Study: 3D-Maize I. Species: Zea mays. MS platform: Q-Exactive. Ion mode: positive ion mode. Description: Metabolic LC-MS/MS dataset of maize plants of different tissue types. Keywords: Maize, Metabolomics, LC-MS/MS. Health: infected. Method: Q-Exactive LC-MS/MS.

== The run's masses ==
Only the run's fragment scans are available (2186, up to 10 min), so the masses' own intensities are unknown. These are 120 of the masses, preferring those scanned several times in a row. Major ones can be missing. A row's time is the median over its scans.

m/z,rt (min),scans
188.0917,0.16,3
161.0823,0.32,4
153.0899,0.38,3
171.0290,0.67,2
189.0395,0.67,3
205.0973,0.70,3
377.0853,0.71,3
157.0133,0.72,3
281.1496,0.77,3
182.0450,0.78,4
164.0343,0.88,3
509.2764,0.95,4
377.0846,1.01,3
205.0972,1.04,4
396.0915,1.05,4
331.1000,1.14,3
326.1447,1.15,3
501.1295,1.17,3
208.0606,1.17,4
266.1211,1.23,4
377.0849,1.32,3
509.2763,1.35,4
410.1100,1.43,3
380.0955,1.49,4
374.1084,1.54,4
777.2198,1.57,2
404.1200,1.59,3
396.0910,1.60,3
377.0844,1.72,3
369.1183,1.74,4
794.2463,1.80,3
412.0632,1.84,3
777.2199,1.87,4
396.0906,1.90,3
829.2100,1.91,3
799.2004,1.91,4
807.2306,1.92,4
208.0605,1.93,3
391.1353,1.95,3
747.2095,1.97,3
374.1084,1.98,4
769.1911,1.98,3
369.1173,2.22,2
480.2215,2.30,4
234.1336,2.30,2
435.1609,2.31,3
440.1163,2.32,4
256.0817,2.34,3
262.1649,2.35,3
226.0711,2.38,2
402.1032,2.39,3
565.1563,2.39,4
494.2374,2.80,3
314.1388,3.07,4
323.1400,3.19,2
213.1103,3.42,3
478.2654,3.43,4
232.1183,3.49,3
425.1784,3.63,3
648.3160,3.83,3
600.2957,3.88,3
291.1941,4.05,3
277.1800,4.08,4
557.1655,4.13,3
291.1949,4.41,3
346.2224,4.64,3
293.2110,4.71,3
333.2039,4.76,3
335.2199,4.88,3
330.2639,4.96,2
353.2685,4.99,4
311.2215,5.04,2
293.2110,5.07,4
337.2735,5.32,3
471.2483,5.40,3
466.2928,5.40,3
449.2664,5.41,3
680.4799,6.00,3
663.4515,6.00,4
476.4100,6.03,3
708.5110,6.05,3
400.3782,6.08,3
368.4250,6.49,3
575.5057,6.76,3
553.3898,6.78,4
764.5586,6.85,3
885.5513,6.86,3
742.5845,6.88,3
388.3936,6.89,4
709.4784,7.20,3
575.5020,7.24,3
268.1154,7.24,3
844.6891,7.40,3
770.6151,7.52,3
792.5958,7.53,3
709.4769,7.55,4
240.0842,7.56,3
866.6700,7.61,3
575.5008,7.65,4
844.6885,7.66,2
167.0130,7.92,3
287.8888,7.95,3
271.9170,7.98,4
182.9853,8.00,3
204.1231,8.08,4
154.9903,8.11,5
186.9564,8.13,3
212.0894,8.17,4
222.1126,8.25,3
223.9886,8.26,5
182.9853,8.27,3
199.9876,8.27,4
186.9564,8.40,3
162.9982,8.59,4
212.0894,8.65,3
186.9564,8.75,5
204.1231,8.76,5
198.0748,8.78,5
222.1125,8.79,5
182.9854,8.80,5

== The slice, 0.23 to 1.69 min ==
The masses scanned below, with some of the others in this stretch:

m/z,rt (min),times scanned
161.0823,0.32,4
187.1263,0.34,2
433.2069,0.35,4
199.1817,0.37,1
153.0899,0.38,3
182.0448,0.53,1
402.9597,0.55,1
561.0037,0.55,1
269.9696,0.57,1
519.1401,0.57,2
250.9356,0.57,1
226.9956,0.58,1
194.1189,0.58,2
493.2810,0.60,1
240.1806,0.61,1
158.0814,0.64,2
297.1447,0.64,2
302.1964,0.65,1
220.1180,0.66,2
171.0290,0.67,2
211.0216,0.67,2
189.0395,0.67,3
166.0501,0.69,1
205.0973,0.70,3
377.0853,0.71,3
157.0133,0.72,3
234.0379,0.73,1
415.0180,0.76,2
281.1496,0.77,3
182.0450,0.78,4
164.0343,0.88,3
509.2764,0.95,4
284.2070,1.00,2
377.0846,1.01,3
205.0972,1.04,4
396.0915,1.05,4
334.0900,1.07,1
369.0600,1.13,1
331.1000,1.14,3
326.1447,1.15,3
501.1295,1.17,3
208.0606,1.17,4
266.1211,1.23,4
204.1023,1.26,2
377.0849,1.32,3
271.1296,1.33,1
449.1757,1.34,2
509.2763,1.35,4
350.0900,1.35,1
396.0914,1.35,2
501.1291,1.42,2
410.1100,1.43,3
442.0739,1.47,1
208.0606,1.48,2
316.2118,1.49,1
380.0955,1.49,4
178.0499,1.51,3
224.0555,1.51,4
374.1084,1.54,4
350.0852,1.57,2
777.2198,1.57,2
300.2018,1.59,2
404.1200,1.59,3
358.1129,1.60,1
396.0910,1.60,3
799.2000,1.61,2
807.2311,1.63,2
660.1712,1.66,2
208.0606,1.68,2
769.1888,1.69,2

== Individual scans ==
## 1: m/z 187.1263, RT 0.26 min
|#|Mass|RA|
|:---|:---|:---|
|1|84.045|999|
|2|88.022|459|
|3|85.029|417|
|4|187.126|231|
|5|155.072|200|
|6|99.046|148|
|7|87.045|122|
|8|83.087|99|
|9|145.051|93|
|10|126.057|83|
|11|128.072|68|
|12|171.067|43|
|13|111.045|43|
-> Ion formula probably C9H19N2S+. This spectrum alone may not be enough to confirm it. Some main peaks are unassigned, so the spectrum may be mixed.

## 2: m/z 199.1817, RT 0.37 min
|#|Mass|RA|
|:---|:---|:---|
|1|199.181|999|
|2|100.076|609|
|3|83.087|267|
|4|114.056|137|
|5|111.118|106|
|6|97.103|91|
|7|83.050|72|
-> Ion formula probably C11H23N2O+. Confidence 0.64.
Peaks:
  83.050: C5H7O+ loss of C6H16N2
  100.076: C5H10NO+ loss of C6H13N
  199.181: C11H23N2O+ precursor

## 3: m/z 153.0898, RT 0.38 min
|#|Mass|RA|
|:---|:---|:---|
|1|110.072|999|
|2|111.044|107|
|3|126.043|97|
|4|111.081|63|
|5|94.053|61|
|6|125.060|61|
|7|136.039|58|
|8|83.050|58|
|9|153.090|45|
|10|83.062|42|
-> C9H13O2+; most likely C9H12O2 as [M+H]+. No structure assigned.

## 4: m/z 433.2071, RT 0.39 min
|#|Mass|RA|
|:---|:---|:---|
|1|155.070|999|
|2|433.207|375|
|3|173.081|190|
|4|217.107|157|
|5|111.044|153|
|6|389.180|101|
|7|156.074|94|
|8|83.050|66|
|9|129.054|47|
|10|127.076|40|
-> [M+H]+ of C20H32O10; best candidate, uncertain: 1,4,7,14,17,20-hexaoxacyclohexacosane-8,13,21,26-tetrone, O=C1CCCCC(=O)OCCOCCOC(=O)CCCCC(=O)OCCOCCO1. Confidence 0.67. Likely class: Carboxylic acids and derivatives.
Peaks:
  83.050: C5H7O+
  111.044: C6H7O2+
  127.076: C7H11O2+
  129.054: C6H9O3+
  155.070: C8H11O3+
  173.081: C8H13O4+
  217.107: C10H17O5+
  389.180: C18H29O9+ loss of C2H4O
  433.207: C20H33O10+ precursor
Chance of each structure for C20H32O10 [M+H]+:
  1,4,7,14,17,20-hexaoxacyclohexacosane-8,13,21,26-tetrone, O=C1CCCCC(=O)OCCOCCOC(=O)CCCCC(=O)OCCOCCO1, p=0.67
  something else, p=0.33

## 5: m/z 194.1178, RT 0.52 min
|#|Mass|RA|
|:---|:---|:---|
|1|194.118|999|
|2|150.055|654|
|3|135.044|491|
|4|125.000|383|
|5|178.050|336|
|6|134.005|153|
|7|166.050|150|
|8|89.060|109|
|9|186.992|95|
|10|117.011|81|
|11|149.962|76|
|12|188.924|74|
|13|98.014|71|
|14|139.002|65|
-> Ion formula C11H16NO2+; adduct and structure open. This scan alone may not settle the call.

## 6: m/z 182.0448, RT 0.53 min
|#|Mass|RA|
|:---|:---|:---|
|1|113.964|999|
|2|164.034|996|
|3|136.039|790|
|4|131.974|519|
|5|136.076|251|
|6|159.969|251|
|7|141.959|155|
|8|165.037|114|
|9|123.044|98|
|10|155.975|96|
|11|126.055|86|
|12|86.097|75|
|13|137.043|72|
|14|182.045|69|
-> [M+H]+ of C8H7NO4, probably DIBOA, O=C1C(O)Oc2ccccc2N1O. Some main peaks are unassigned, so the spectrum may be mixed.

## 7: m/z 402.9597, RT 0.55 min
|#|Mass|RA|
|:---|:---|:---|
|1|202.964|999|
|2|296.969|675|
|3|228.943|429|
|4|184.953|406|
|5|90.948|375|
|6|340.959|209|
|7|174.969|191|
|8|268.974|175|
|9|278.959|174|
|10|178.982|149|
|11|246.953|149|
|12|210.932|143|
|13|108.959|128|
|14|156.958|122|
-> Likely inorganic or metal-containing ion. Confidence 0.80.

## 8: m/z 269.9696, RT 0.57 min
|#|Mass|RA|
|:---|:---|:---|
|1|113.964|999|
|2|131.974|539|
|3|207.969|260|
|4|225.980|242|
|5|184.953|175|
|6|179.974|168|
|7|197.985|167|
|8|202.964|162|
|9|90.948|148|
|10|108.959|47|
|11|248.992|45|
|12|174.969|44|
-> Likely inorganic or metal-containing ion. Confidence 0.80.

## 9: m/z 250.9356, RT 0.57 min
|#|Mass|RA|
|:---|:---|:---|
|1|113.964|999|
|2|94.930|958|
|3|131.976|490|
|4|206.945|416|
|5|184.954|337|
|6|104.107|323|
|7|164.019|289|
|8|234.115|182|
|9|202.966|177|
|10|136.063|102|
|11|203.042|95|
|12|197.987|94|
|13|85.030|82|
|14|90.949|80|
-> Likely inorganic or metal-containing ion. Confidence 0.80.

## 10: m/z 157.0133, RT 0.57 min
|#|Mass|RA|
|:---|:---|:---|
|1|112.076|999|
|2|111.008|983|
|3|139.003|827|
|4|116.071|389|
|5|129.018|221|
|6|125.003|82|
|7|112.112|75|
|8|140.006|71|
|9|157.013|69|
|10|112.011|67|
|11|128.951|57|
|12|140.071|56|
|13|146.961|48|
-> Ion formula C6H5O5+; adduct and structure open. Confidence 1.00.
Peaks:
  111.008: C5H3O3+ loss of CH2O2
  129.018: C5H5O4+ loss of CO
  157.013: C6H5O5+ precursor

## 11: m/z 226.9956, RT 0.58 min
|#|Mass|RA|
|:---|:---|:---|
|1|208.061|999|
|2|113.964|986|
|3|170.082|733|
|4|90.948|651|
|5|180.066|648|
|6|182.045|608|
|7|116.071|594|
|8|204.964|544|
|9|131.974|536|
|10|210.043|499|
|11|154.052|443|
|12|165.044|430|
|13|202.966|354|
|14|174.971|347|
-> Ion formula probably C7H8KO6+. This ion alone may not settle the call. Some main peaks are unassigned, so the spectrum may be mixed.

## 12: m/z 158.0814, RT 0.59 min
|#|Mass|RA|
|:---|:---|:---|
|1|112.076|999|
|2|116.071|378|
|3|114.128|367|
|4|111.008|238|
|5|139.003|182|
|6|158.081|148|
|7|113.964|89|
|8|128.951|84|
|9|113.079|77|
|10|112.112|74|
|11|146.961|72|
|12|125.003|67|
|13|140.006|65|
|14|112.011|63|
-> [M+H]+ of C7H11NO3; a weak lead is N-acetylproline, CC(=O)N1CCCC1C(=O)O or something close to it. Confidence 0.52.
Peaks:
  112.076: C6H10NO+ loss of CH2O2
  116.071: C5H10NO2+ loss of C2H2O
  158.081: C7H12NO3+ precursor
Chance of each structure for C7H11NO3 [M+H]+:
  N-acetylproline, CC(=O)N1CCCC1C(=O)O, p=0.49
  something else, p=0.51

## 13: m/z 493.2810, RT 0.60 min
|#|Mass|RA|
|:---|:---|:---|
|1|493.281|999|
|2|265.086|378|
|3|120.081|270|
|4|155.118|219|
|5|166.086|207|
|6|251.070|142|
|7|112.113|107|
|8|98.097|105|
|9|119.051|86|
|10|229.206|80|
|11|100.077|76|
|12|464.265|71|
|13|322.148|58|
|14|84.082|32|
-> Ion formula probably C28H37N4O4+. Confidence 0.56.
Peaks:
  98.097: C6H12N+
  112.113: C7H14N+
  120.081: C8H10N+
  155.118: C8H15N2O+
  166.086: C9H12NO2+
  251.070: C16H11O3+
  265.086: C17H13O3+
  493.281: C28H37N4O4+ precursor
Chance of each structure for C28H36N4O4 [M+H]+:
  O=C1C2c3cc(ccc3OC2c2ccc(O)cc2)C2CC(O)=NCCCN1CCCCNCCCN2, p=0.19
  O=C1CC2NCCCNCCCCN(CCCN1)C(=O)C=Cc1ccc(O)c(c1)Oc1ccc2cc1, p=0.12
  something else, p=0.69

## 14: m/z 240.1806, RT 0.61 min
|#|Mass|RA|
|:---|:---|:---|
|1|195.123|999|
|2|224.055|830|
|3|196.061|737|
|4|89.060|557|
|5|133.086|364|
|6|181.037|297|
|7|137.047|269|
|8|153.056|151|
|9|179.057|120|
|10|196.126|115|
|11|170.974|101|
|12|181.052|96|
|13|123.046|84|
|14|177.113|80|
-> C10H26NO5+; most likely C10H22O5 as [M+NH4]+. No structure assigned. Some main peaks are unassigned, so the spectrum may be mixed.

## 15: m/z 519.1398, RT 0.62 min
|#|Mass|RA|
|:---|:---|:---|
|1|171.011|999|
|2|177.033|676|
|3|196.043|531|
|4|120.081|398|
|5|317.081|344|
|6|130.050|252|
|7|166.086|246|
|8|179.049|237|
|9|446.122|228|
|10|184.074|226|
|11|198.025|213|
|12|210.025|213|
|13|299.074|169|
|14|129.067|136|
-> C19H27N4O11S+; most likely C19H26N4O11S as [M+H]+. No structure assigned. Confidence 0.79.
Peaks:
  120.081: C8H10N+
  130.050: C5H8NO3+
  166.086: C9H12NO2+
  171.011: C7H7O3S+
  196.043: C9H10NO2S+
  198.025: C4H8NO8+
  210.025: C5H8NO8+
  317.081: C12H17N2O6S+
  446.122: C17H24N3O9S+ loss of C2H3NO2

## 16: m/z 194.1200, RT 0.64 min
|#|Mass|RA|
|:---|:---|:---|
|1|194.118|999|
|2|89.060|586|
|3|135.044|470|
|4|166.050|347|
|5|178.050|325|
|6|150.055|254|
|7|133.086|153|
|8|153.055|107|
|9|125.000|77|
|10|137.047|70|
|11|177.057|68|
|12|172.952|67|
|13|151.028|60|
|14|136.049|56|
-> C11H16NO2+; most likely C11H15NO2 as [M+H]+. No structure assigned. Confidence 0.84.
Peaks:
  135.044: C8H7O2+ loss of C3H9N
  150.055: C8H8NO2+ loss of C3H8
  194.118: C11H16NO2+ precursor

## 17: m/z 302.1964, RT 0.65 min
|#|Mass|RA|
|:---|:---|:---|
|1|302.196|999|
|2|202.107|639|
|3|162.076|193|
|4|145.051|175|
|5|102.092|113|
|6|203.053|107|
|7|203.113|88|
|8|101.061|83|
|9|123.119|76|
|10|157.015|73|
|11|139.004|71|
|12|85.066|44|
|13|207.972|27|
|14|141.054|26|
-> Ion formula probably C15H28NO5+. This scan alone may not settle the call. Confidence 0.81.
Peaks:
  85.066: C5H9O+
  102.092: C5H12NO+
  141.054: C7H9O3+ loss of C8H19NO2
  162.076: C6H12NO4+ loss of C9H16O
  202.107: C9H16NO4+ loss of C6H12O
  302.196: C15H28NO5+ precursor

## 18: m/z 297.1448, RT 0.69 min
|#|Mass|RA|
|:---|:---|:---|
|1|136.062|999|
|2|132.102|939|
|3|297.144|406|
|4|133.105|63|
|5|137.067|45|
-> Ion formula probably C14H21N2O5+. This scan alone may not settle the call.

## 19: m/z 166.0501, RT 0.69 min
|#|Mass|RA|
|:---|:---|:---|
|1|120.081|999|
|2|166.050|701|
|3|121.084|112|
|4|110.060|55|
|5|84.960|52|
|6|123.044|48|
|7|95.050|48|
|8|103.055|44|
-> Ion formula probably C8H8NO3+. This scan alone may not settle the call. Some main peaks are unassigned, so the spectrum may be mixed.

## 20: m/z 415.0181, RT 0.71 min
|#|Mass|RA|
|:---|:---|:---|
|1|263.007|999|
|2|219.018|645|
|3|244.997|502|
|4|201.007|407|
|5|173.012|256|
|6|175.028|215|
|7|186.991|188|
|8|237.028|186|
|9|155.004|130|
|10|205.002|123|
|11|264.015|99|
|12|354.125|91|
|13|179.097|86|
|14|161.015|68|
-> Likely metal adduct ion. Confidence 0.69.

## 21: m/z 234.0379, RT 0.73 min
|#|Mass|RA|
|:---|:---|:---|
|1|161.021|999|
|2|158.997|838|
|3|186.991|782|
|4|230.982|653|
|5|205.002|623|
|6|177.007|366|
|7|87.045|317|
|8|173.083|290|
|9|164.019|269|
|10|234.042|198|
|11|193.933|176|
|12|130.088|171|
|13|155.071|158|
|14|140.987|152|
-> Ion formula probably C9H9NNaO5+. This ion alone may not settle the call. Some main peaks are unassigned, so the spectrum may be mixed.

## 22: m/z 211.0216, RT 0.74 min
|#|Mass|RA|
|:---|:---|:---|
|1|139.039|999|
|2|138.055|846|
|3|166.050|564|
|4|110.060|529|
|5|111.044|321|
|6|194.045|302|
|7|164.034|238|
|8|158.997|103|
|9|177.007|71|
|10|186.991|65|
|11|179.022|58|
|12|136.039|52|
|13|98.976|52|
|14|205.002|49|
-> Ion formula C7H8NaO6+; adduct and structure open. This ion alone may not settle the call. Some main peaks are unassigned, so the spectrum may be mixed.

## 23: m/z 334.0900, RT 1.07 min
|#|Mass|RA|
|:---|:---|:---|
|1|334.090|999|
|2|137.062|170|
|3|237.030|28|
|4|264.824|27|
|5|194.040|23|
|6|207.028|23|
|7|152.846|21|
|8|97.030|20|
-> Ion formula probably C14H17NNaO7+. This ion alone may not settle the call.

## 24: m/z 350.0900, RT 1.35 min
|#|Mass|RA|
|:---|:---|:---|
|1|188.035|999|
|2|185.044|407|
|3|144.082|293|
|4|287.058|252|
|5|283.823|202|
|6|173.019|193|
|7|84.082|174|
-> Formula candidates: C15H17N3O5P+, score 0.17. Small ions: 84.082 C5H10N+.

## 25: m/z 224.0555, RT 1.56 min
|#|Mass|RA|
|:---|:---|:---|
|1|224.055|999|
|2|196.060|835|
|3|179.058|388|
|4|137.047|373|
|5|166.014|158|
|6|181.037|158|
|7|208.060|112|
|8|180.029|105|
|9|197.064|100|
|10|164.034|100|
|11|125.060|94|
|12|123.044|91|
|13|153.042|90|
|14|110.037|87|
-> Ion formula C10H10NO5+; adduct and structure open. Confidence 1.00.
Peaks:
  110.037: C6H6O2+•
  123.044: C7H7O2+ loss of C3H3NO3
  125.060: C7H9O2+ loss of C3HNO3
  137.047: C7H7NO2+•
  153.042: C7H7NO3+•
  164.034: C8H6NO3+ loss of C2H4O2
  166.014: C7H4NO4+ loss of C3H6O
  179.058: C9H9NO3+•
  180.029: C8H6NO4+ loss of C2H4O
  181.037: C8H7NO4+•
  196.060: C9H10NO4+ loss of CO
  224.055: C10H10NO5+ precursor

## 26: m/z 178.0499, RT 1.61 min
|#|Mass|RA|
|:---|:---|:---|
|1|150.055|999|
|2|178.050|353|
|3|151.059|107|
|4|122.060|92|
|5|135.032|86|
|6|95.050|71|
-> Ion formula C9H8NO3+; adduct and structure open. Confidence 1.00.
Peaks:
  95.050: C6H7O+ loss of C3HNO2
  122.060: C7H8NO+ loss of C2O2
  150.055: C8H8NO2+ loss of CO
  178.050: C9H8NO3+ precursor

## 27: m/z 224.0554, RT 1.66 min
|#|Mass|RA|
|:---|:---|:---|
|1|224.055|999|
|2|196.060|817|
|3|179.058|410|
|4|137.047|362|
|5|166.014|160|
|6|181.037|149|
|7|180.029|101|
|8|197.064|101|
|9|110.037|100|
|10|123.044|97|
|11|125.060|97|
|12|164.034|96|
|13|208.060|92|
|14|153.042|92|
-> Ion formula C10H10NO5+; adduct and structure open. Confidence 1.00.
Peaks:
  110.037: C6H6O2+•
  123.044: C7H7O2+ loss of C3H3NO3
  125.060: C7H9O2+ loss of C3HNO3
  137.047: C7H7NO2+•
  153.042: C7H7NO3+•
  164.034: C8H6NO3+ loss of C2H4O2
  166.014: C7H4NO4+ loss of C3H6O
  179.058: C9H9NO3+•
  180.029: C8H6NO4+ loss of C2H4O
  181.037: C8H7NO4+•
  196.060: C9H10NO4+ loss of CO
  224.055: C10H10NO5+ precursor

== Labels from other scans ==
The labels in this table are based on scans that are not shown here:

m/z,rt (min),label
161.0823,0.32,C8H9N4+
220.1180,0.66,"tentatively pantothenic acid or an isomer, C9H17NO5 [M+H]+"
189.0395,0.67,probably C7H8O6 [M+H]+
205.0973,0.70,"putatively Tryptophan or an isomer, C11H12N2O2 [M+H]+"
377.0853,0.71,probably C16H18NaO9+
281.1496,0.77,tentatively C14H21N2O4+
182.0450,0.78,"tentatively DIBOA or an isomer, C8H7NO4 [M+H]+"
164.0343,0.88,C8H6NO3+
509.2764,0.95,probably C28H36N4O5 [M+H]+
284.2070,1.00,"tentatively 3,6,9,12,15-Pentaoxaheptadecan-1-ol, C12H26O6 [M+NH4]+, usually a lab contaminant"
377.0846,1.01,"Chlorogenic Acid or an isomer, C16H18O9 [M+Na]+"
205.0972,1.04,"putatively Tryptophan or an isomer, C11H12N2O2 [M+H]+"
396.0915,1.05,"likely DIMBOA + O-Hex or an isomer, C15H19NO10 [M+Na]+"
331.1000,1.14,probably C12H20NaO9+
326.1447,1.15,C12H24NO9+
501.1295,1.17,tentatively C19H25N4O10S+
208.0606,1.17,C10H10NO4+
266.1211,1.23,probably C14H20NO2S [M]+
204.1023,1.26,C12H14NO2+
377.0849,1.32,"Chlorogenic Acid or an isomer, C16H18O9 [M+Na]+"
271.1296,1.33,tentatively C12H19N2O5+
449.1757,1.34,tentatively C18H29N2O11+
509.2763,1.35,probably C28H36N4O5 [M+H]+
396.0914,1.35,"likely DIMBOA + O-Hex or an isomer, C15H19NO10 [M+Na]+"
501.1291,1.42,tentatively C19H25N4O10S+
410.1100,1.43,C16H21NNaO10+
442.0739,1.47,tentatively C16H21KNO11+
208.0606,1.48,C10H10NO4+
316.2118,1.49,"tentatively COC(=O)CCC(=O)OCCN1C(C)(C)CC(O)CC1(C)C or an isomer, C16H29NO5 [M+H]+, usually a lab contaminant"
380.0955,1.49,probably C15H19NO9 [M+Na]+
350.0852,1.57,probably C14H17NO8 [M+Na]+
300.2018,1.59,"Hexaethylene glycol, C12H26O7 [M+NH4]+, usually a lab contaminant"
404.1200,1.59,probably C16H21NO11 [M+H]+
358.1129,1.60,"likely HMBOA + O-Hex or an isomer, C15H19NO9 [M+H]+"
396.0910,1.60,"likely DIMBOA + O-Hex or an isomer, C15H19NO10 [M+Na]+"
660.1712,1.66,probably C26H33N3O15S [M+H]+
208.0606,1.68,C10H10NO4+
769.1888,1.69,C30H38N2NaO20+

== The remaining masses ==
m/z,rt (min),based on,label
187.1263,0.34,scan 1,tentatively C9H19N2S+ (the spectrum may be mixed)
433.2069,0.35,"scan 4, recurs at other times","tentatively 1,4,7,14,17,20-hexaoxacyclohexacosane-8,13,21,26-tetrone, C20H32O10 [M+H]+, usually a lab contaminant (perhaps background, or a peak's tail)"
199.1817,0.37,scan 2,tentatively C11H23N2O+
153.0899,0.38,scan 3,probably C9H12O2 [M+H]+
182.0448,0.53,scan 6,"likely DIBOA, C8H7NO4 [M+H]+ (the spectrum may be mixed)"
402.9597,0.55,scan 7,probably an inorganic or metal-containing ion
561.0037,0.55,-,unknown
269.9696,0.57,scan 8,probably an inorganic or metal-containing ion
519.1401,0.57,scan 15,probably C19H26N4O11S [M+H]+
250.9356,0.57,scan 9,probably an inorganic or metal-containing ion
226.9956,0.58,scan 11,tentatively C7H8KO6+ (the spectrum may be mixed)
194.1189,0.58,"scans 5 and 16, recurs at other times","probably C11H15NO2 [M+H]+ (perhaps background, or a peak's tail)"
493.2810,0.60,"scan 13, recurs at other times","tentatively C28H37N4O4+ (perhaps background, or a peak's tail)"
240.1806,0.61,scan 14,probably C10H22O5 [M+NH4]+ (the spectrum may be mixed)
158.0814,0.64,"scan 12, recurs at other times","tentatively N-acetylproline or an isomer, C7H11NO3 [M+H]+ (perhaps background, or a peak's tail)"
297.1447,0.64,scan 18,tentatively C14H21N2O5+
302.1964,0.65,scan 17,tentatively C15H28NO5+
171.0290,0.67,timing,probably [M+H-H2O]+ of the molecule that gives 189.0395 (C7H8O6)
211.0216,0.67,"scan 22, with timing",probably [M+Na]+ of the molecule that gives 189.0395 (C7H8O6)
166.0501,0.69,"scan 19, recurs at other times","tentatively C8H8NO3+ (the spectrum may be mixed) (perhaps background, or a peak's tail)"
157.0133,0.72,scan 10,C6H5O5+
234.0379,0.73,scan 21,tentatively C9H9NNaO5+ (the spectrum may be mixed)
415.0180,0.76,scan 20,probably a metal adduct ion
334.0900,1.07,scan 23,tentatively C14H17NNaO7+
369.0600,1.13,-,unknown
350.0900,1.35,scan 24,unknown
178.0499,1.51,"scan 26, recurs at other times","C9H8NO3+ (perhaps background, or a peak's tail)"
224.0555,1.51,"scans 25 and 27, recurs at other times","C10H10NO5+ (perhaps background, or a peak's tail)"
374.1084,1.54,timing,probably [M+H]+ of the molecule that gives 396.0910 (likely DIMBOA + O-Hex or an isomer)
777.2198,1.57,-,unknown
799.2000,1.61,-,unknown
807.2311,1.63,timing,probably [2M+H]+ of the molecule that gives 404.1200 (C16H21NO11)

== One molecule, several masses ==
- At 0.67 min, 3 masses probably come from one molecule, C7H8O6: 189.0395 [M+H]+, 211.0216 [M+Na]+ and 171.0290 [M+H-H2O]+.
- At 1.59 min, 2 masses probably come from one molecule, C16H21NO11: 404.1200 [M+H]+ and 807.2311 [2M+H]+.
- At 1.60 min, 2 masses probably come from one molecule, likely DIMBOA + O-Hex or an isomer (C15H19NO10): 396.0910 [M+Na]+ and 374.1084 [M+H]+.